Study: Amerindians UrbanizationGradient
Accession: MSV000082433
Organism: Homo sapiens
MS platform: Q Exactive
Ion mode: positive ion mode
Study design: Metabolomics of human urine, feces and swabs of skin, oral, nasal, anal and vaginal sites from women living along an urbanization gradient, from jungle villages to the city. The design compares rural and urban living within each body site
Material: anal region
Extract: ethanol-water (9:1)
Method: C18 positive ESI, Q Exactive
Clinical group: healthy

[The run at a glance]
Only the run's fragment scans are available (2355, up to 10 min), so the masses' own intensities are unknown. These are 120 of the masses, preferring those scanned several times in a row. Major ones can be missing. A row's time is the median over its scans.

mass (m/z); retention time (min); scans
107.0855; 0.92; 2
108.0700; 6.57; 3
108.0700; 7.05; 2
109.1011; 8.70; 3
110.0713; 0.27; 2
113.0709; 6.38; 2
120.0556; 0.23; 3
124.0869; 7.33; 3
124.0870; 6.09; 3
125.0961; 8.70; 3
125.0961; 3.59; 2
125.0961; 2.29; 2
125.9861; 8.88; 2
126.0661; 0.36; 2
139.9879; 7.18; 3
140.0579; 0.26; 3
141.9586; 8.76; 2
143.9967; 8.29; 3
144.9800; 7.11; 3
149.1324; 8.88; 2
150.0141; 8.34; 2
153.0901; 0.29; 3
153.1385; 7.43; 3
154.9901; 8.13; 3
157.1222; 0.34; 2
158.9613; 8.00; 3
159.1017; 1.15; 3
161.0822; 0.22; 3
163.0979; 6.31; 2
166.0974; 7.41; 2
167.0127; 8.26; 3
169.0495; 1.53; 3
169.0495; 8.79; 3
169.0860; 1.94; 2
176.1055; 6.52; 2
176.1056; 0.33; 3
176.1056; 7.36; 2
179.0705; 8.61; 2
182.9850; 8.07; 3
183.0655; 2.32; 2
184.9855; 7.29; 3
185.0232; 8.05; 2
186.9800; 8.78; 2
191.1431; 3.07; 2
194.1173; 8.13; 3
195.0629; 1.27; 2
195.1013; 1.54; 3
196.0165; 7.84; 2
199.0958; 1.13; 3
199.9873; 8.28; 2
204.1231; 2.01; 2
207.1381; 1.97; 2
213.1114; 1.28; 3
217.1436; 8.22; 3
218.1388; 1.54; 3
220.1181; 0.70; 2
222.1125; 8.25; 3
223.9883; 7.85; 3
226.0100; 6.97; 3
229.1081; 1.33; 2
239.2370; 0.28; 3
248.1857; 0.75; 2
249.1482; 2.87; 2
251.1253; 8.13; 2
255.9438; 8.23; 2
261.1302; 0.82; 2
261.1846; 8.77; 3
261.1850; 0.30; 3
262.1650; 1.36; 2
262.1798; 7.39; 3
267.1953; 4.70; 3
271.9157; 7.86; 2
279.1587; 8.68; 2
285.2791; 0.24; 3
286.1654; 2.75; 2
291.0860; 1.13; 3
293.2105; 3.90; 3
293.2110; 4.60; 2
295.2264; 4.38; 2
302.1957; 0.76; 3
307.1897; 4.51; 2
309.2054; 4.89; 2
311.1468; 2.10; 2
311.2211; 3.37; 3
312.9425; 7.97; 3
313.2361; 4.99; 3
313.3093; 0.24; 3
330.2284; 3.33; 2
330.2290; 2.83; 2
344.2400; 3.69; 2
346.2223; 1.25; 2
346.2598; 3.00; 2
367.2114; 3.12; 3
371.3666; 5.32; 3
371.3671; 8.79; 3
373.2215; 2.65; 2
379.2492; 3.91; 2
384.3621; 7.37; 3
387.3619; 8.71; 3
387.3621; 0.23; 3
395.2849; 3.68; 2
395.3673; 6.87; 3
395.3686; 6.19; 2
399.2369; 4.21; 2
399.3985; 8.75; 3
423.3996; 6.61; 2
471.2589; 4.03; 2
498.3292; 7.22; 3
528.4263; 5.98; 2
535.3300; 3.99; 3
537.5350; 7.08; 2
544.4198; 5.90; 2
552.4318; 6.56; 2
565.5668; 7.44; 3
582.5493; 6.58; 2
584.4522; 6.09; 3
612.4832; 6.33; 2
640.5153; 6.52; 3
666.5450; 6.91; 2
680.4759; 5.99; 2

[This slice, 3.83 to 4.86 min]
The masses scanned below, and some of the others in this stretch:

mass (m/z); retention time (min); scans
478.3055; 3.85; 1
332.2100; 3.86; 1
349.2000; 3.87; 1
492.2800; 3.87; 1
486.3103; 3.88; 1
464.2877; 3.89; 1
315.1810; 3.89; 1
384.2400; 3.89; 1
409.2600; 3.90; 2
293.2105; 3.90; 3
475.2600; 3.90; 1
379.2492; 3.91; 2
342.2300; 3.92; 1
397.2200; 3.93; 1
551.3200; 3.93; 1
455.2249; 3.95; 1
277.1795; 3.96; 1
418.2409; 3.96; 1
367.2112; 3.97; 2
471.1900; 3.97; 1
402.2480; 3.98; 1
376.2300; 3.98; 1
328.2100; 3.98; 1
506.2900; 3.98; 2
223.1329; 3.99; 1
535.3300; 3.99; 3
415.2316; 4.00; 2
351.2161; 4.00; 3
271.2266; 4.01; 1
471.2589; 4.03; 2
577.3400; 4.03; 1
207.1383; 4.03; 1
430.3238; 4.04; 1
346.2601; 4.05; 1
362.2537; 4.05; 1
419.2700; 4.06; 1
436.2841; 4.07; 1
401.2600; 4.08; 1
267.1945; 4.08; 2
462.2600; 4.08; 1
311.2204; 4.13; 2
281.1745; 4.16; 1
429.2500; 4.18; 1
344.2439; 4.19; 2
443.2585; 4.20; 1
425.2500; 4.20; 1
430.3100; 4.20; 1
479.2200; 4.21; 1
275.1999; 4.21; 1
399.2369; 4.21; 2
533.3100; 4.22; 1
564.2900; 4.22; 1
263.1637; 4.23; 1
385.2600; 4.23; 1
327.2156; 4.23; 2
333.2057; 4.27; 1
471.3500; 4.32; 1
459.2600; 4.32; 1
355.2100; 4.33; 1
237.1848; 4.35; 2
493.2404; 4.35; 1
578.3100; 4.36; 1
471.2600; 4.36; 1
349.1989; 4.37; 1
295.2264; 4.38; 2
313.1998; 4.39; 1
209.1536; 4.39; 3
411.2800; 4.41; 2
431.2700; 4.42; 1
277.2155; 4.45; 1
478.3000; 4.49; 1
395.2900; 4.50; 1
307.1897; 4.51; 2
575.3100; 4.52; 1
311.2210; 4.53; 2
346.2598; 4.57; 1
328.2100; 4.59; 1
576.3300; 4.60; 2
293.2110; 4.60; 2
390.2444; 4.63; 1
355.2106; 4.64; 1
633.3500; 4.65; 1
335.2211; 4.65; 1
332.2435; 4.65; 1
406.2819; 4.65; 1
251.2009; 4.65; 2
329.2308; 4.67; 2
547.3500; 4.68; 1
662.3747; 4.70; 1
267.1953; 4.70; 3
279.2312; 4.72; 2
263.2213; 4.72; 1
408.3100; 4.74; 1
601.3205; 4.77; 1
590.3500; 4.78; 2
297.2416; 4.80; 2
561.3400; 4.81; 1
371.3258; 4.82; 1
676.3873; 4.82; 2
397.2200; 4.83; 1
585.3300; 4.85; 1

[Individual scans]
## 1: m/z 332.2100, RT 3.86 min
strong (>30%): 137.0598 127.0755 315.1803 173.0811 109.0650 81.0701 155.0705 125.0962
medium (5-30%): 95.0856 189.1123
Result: Small ions: 95.0856 C7H11+, 81.0701 C6H9+.

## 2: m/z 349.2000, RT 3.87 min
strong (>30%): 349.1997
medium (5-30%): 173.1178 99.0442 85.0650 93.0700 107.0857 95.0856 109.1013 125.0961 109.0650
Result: Ion formula C20H29O5+; adduct and structure open. A better scan would help confirm this. Estimated probability 0.96.
Fragment ions: 85.0650: C5H9O+ | 93.0700: C7H9+ | 95.0856: C7H11+ | 99.0442: C5H7O2+ | 107.0857: C8H11+ | 109.0650: C7H9O+ | 109.1013: C8H13+ | 173.1178: C9H17O3+ (loss of C11H12O2) | 349.1997: C20H29O5+ (precursor)

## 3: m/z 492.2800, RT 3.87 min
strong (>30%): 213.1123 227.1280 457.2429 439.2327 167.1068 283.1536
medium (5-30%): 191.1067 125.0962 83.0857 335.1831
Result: Best ion formula, uncertain: C23H42NO10+.
Fragment ions: 83.0857: C6H11+ | 167.1068: C10H15O2+ | 191.1067: C12H15O2+ | 213.1123: C11H17O4+ | 227.1280: C12H19O4+ | 283.1536: C15H23O5+ | 439.2327: C23H35O8+ (loss of 2 H2O + NH3) | 457.2429: C23H37O9+ (loss of H2O + NH3)

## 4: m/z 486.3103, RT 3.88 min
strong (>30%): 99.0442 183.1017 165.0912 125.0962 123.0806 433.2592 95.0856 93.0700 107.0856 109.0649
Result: Small ions: 107.0856 C8H11+, 95.0856 C7H11+, 93.0700 C7H9+.

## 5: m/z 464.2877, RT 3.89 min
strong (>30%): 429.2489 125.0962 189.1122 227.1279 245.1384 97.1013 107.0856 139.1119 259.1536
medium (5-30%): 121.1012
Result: Best ion formula, uncertain: C22H42NO9+.
Fragment ions: 97.1013: C7H13+ | 107.0856: C8H11+ | 139.1119: C9H15O+ | 189.1122: C9H17O4+ | 227.1279: C12H19O4+ | 245.1384: C12H21O5+ | 259.1536: C13H23O5+ | 429.2489: C22H37O8+ (loss of H2O + NH3)

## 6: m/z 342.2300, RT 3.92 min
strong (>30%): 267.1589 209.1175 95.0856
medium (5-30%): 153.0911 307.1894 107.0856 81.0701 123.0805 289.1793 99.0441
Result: Small ions: 107.0856 C8H11+, 95.0856 C7H11+, 81.0701 C6H9+.

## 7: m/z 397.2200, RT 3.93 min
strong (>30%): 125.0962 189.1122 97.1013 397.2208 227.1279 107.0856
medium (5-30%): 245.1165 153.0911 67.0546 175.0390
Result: Best ion formula, uncertain: C19H34NaO7+. Another ion of the same compound would help confirm this. Estimated probability 0.81.
Fragment ions: 67.0546: C5H7+ | 97.1013: C7H13+ | 107.0856: C8H11+ | 153.0911: C9H13O2+ | 175.0390: C10H7O3+ | 189.1122: C9H17O4+ | 227.1279: C12H19O4+ (loss of C7H15NaO3) | 397.2208: C19H34NaO7+ (precursor)

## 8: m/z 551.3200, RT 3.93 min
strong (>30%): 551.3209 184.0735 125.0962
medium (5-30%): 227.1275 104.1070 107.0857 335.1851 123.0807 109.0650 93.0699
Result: Small ions: 109.0650 C7H9O+, 107.0857 C8H11+, 104.1070 C5H14NO+, 93.0699 C7H9+. Commonly read as 104.1070 (choline), though other structures fit.

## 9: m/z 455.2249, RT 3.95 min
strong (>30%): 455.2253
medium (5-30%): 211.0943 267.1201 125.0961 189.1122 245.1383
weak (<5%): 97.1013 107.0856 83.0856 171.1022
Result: Best ion formula, uncertain: C21H36NaO9+.
Fragment ions: 83.0856: C6H11+ | 97.1013: C7H13+ | 107.0856: C8H11+ | 171.1022: C9H15O3+ | 189.1122: C9H17O4+ | 211.0943: C9H16NaO4+ | 245.1383: C12H21O5+ | 267.1201: C12H20NaO5+ (loss of C9H16O4) | 455.2253: C21H36NaO9+ (precursor)

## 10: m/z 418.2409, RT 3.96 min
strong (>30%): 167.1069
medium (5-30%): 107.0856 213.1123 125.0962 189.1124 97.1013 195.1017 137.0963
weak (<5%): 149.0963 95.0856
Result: Small ions: 107.0856 C8H11+, 97.1013 C7H13+. Ranked ion formulas (unconfirmed): C18H37NNaO8+ 0.09.

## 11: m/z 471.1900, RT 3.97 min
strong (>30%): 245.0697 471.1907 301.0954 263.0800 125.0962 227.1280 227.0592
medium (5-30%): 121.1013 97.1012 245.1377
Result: Small ions: 97.1012 C7H13+.

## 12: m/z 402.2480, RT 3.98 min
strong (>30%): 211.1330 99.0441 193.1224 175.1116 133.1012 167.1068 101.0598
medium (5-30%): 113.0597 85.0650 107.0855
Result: Likely formula C20H32O7 ([M+NH4]+, ion C20H36NO7+). Estimated probability 0.78.
Fragment ions: 85.0650: C5H9O+ | 99.0441: C5H7O2+ | 101.0598: C5H9O2+ | 107.0855: C8H11+ | 113.0597: C6H9O2+ | 167.1068: C10H15O2+ | 175.1116: C12H15O+ | 193.1224: C12H17O2+ | 211.1330: C12H19O3+ (loss of C8H17NO4)

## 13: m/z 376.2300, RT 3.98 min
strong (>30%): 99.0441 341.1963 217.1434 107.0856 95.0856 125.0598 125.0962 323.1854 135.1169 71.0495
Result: Small ions: 135.1169 C10H15+, 107.0856 C8H11+, 95.0856 C7H11+, 71.0495 C4H7O+.

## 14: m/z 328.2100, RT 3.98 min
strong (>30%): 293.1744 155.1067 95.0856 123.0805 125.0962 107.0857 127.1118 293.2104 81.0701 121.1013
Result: Neutral losses: H2O + NH3 to 293.1744. Ranked ion formulas (unconfirmed): C17H30NO5+ 0.58. If C17H30NO5+: assigned product ions: 293.1744 C17H25O4+, 155.1067 C9H15O2+, 127.1118 C8H15O+, 107.0857 C8H11+, 95.0856 C7H11+, 81.0701 C6H9+. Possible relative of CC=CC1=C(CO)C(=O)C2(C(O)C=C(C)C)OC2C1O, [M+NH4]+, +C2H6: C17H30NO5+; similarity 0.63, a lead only.

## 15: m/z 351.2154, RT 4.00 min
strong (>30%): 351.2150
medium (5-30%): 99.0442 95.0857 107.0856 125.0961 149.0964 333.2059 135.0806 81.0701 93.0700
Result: Likely formula C20H30O5 ([M+H]+, ion C20H31O5+). Estimated probability 0.78.
Fragment ions: 81.0701: C6H9+ | 93.0700: C7H9+ | 95.0857: C7H11+ | 99.0442: C5H7O2+ | 107.0856: C8H11+ | 333.2059: C20H29O4+ (loss of H2O) | 351.2150: C20H31O5+ (precursor)

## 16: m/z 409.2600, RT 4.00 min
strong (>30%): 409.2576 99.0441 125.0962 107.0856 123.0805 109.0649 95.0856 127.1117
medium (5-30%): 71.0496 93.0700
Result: Small ions: 107.0856 C8H11+, 95.0856 C7H11+, 93.0700 C7H9+, 71.0496 C4H7O+. Ranked ion formulas (unconfirmed): C23H37O6+ 0.39. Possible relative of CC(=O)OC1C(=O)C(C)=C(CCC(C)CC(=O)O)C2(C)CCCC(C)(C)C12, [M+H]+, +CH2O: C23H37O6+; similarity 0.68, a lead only.

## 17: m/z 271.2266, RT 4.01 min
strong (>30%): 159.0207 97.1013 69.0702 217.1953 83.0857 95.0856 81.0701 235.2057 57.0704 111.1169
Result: Ion formula C16H31O3+; adduct and structure open. Estimated probability 0.96.
Fragment ions: 57.0704: C4H9+ | 69.0702: C5H9+ | 81.0701: C6H9+ (loss of C10H22O3) | 83.0857: C6H11+ (loss of C10H20O3) | 95.0856: C7H11+ (loss of C9H20O3) | 97.1013: C7H13+ (loss of C9H18O3) | 111.1169: C8H15+ (loss of C8H16O3) | 217.1953: C16H25+ (loss of 3 H2O) | 235.2057: C16H27O+ (loss of 2 H2O)

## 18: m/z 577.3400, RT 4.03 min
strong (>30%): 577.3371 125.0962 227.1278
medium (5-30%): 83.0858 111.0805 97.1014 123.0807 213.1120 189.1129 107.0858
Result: Small ions: 107.0858 C8H11+, 97.1014 C7H13+, 83.0858 C6H11+. Ranked ion formulas (unconfirmed): C32H49O9+ 0.17; C29H53O9S+ 0.09.

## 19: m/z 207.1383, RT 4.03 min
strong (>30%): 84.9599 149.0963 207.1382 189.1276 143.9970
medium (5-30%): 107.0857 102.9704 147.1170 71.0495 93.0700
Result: Ion formula C13H19O2+; adduct and structure open. Estimated probability 1.00.
Fragment ions: 71.0495: C4H7O+ (loss of C9H12O) | 93.0700: C7H9+ (loss of C6H10O2) | 107.0857: C8H11+ (loss of C5H8O2) | 147.1170: C11H15+ (loss of C2H4O2) | 189.1276: C13H17O+ (loss of H2O) | 207.1382: C13H19O2+ (precursor)

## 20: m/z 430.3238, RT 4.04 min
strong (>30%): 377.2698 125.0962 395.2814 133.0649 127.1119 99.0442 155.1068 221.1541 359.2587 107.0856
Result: Small ions: 107.0856 C8H11+.

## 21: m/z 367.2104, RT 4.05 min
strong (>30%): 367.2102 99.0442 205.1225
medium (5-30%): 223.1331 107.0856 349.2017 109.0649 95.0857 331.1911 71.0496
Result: Ion formula C18H32NaO6+; adduct and structure open. Another ion of the same compound would help confirm this. Estimated probability 0.95.
Fragment ions: 71.0496: C4H7O+ | 95.0857: C7H11+ | 99.0442: C5H7O2+ | 107.0856: C8H11+ | 109.0649: C7H9O+ | 223.1331: C13H19O3+ | 367.2102: C18H32NaO6+ (precursor)

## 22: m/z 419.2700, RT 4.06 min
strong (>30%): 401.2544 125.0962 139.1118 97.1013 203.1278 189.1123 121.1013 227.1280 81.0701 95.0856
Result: Small ions: 97.1013 C7H13+, 95.0856 C7H11+, 81.0701 C6H9+.

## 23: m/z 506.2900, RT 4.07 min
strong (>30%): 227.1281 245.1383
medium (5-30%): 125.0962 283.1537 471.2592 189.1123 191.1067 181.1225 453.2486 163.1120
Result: Not annotated.

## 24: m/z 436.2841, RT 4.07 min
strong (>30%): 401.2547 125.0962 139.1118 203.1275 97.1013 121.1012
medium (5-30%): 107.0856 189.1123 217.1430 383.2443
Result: Small ions: 107.0856 C8H11+, 97.1013 C7H13+.

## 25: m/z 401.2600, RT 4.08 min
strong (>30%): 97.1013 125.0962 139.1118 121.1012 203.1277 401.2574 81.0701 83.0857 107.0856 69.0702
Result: Small ions: 107.0856 C8H11+, 97.1013 C7H13+, 83.0857 C6H11+, 81.0701 C6H9+, 69.0702 C5H9+.

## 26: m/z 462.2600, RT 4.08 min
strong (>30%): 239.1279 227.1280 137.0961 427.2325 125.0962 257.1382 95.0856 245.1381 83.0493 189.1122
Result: Small ions: 95.0856 C7H11+, 83.0493 C5H7O+. Ranked ion formulas (unconfirmed): C24H36N3O6+ 0.23.

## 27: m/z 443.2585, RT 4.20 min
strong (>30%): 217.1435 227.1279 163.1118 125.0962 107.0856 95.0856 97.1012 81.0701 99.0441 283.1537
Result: Small ions: 107.0856 C8H11+, 97.1012 C7H13+, 95.0856 C7H11+, 81.0701 C6H9+. Ranked ion formulas (unconfirmed): C22H39N2O5S+ 0.09.

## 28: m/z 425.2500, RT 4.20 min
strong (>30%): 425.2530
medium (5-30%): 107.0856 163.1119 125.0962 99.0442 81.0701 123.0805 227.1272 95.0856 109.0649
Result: Likely formula C21H38O7 ([M+Na]+, ion C21H38NaO7+). A better scan would help confirm this. Estimated probability 0.71.
Fragment ions: 81.0701: C6H9+ | 95.0856: C7H11+ | 99.0442: C5H7O2+ | 107.0856: C8H11+ | 109.0649: C7H9O+ | 163.1119: C11H15O+ | 227.1272: C12H19O4+ (loss of C9H19NaO3) | 425.2530: C21H38NaO7+ (precursor)

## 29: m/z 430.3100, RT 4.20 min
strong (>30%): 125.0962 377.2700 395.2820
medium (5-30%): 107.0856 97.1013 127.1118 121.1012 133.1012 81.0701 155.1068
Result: Small ions: 107.0856 C8H11+, 97.1013 C7H13+, 81.0701 C6H9+.

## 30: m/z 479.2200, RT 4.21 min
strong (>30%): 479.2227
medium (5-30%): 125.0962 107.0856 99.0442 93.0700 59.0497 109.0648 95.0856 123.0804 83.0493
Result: Small ions: 107.0856 C8H11+, 95.0856 C7H11+, 93.0700 C7H9+, 59.0497 C3H7O+. Ranked ion formulas (unconfirmed): C32H31O4+ 0.13.

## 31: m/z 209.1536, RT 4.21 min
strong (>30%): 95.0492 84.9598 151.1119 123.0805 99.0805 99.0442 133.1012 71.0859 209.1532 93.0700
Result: Likely formula C13H20O2 ([M+H]+, ion C13H21O2+). Estimated probability 0.79.
Fragment ions: 71.0859: C5H11+ (loss of C8H10O2) | 93.0700: C7H9+ (loss of C6H12O2) | 95.0492: C6H7O+ (loss of C7H14O) | 99.0442: C5H7O2+ (loss of C8H14) | 99.0805: C6H11O+ (loss of C7H10O) | 151.1119: C10H15O+ (loss of C3H6O) | 209.1532: C13H21O2+ (precursor)
Ranked candidates for C13H20O2 [M+H]+: CC(=O)C=CC12OC1(C)CCCC2(C)C: 10% | CC(=O)C=CC1C(C)=CC(O)CC1(C)C: 6% | something else: 84%

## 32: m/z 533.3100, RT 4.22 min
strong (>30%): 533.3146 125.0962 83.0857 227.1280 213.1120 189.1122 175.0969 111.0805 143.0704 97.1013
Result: Likely formula C30H48O10 ([M+H-2H2O]+, ion C30H45O8+). A better scan would help confirm this. Estimated probability 0.83.
Fragment ions: 83.0857: C6H11+ | 97.1013: C7H13+ | 111.0805: C7H11O+ | 143.0704: C7H11O3+ | 175.0969: C8H15O4+ | 189.1122: C9H17O4+ | 213.1120: C11H17O4+ | 227.1280: C12H19O4+ | 533.3146: C30H45O8+ (precursor)

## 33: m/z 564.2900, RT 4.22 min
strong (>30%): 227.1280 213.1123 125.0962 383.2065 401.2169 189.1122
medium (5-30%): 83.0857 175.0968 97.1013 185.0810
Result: Small ions: 97.1013 C7H13+, 83.0857 C6H11+.

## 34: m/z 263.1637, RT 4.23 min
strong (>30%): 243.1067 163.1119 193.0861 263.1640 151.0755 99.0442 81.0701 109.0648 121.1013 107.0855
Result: Ion formula C16H23O3+; adduct and structure open. Estimated probability 1.00.
Fragment ions: 81.0701: C6H9+ (loss of C10H14O3) | 99.0442: C5H7O2+ (loss of C11H16O) | 107.0855: C8H11+ (loss of C8H12O3) | 109.0648: C7H9O+ (loss of C9H14O2) | 151.0755: C9H11O2+ (loss of C7H12O) | 163.1119: C11H15O+ (loss of C5H8O2) | 193.0861: C11H13O3+ (loss of C5H10) | 263.1640: C16H23O3+ (precursor)

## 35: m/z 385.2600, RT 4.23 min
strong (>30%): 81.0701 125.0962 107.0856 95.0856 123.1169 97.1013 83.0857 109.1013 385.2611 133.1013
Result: Best ion formula, uncertain: C21H37O6+. Estimated probability 0.81.
Fragment ions: 81.0701: C6H9+ | 83.0857: C6H11+ | 95.0856: C7H11+ | 97.1013: C7H13+ | 107.0856: C8H11+ | 109.1013: C8H13+ | 123.1169: C9H15+ | 385.2611: C21H37O6+ (precursor)

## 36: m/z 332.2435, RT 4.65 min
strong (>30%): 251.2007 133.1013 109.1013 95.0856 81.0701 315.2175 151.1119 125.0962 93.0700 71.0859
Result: Likely formula C17H30O5 ([M+NH4]+, ion C17H34NO5+). Estimated probability 0.95.
Fragment ions: 71.0859: C5H11+ | 81.0701: C6H9+ | 93.0700: C7H9+ | 95.0856: C7H11+ | 109.1013: C8H13+ | 151.1119: C10H15O+ | 251.2007: C16H27O2+ | 315.2175: C17H31O5+ (loss of NH3)

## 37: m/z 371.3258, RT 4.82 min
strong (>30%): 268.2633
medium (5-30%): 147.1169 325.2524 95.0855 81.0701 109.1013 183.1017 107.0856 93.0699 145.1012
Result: Ion formula C21H43N2O3+; adduct and structure open. Estimated probability 1.00.
Fragment ions: 81.0701: C6H9+ | 93.0699: C7H9+ | 95.0855: C7H11+ | 107.0856: C8H11+ | 109.1013: C8H13+ | 145.1012: C11H13+ | 147.1169: C11H15+ | 183.1017: C10H15O3+ | 268.2633: C17H34NO+ (loss of C4H9NO2)

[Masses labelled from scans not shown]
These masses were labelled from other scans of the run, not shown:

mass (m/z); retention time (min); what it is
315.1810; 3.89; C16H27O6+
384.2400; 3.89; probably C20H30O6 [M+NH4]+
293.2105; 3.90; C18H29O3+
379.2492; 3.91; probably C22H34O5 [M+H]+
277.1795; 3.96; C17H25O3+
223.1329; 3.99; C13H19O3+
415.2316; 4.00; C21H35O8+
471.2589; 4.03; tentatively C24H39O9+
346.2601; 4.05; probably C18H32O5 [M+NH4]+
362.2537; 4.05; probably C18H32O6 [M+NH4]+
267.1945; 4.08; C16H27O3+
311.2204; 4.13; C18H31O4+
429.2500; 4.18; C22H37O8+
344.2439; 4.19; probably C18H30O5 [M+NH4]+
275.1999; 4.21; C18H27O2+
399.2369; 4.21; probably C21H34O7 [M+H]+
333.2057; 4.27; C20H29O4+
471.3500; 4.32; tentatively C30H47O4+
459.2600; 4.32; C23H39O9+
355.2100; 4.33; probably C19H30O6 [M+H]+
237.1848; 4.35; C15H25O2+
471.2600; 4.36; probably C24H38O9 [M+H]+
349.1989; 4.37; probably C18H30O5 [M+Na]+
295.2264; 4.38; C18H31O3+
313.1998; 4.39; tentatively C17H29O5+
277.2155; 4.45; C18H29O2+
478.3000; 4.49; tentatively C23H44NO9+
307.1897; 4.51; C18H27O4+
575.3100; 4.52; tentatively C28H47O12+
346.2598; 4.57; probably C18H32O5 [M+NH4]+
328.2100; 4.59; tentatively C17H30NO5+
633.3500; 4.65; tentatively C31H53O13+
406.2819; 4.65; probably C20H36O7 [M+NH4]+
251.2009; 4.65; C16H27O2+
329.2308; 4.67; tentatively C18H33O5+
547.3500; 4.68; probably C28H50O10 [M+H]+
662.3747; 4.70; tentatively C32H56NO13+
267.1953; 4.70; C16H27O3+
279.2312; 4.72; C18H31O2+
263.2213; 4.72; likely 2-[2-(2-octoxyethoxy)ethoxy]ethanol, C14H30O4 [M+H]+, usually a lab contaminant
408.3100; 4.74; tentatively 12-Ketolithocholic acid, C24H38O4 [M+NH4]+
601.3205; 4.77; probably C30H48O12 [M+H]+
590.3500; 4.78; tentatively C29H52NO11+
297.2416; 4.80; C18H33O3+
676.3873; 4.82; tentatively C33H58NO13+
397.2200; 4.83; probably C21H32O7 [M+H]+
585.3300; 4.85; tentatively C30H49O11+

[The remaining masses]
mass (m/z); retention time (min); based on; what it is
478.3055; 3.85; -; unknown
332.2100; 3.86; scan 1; unknown
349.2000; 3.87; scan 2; probably C20H29O5+
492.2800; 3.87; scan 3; tentatively C23H42NO10+
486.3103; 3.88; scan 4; unknown
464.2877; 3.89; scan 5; tentatively C22H42NO9+
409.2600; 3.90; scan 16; unknown
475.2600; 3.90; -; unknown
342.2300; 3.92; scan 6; unknown
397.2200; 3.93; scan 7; tentatively C19H34NaO7+
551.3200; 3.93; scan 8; unknown
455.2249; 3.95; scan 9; tentatively C21H36NaO9+
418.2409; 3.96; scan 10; unknown
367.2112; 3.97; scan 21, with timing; probably C18H32NaO6+, though it may just be [M+H]+ of the molecule that gives 384.2400 (C20H30O6)
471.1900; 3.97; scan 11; unknown
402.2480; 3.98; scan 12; probably C20H32O7 [M+NH4]+
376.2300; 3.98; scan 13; unknown
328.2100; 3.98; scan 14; unknown
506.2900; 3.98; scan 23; unknown
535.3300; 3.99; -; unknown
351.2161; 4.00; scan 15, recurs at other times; probably C20H30O5 [M+H]+ (perhaps background, or a peak's tail)
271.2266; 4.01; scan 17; C16H31O3+
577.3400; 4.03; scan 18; unknown
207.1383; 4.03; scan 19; C13H19O2+
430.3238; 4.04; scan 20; unknown
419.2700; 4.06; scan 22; unknown
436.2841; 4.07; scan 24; unknown
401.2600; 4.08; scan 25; unknown
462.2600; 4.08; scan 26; unknown
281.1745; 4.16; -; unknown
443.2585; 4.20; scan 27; unknown
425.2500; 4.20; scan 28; probably C21H38O7 [M+Na]+
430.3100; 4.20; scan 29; unknown
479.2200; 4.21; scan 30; unknown
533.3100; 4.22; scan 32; probably C30H48O10 [M+H-2H2O]+
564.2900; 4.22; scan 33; unknown
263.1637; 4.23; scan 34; C16H23O3+
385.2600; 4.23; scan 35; tentatively C21H37O6+
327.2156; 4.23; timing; probably [M+H]+ of the molecule that gives 344.2439 (C18H30O5)
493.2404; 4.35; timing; probably [M+Na]+ of the molecule that gives 471.2600 (C24H38O9)
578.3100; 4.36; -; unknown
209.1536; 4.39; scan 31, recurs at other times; probably C13H20O2 [M+H]+ (perhaps background, or a peak's tail)
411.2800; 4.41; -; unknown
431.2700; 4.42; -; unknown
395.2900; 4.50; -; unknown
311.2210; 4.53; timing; probably [M+H-H2O]+ of the molecule that gives 346.2598 (C18H32O5)
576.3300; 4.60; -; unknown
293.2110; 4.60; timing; probably [M+H-2H2O]+ of the molecule that gives 346.2598 (C18H32O5)
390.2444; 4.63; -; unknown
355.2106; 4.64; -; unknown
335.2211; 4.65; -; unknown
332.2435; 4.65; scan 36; probably C17H30O5 [M+NH4]+
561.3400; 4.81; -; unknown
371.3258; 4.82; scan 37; C21H43N2O3+

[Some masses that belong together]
- At 4.19 min, 2 masses probably come from one molecule, C18H30O5: 344.2439 [M+NH4]+ and 327.2156 [M+H]+.
- At 4.36 min, 2 masses probably come from one molecule, C24H38O9: 471.2600 [M+H]+ and 493.2404 [M+Na]+.
- At 4.57 min, 3 masses probably come from one molecule, C18H32O5: 346.2598 [M+NH4]+, 311.2210 [M+H-H2O]+ and 293.2110 [M+H-2H2O]+.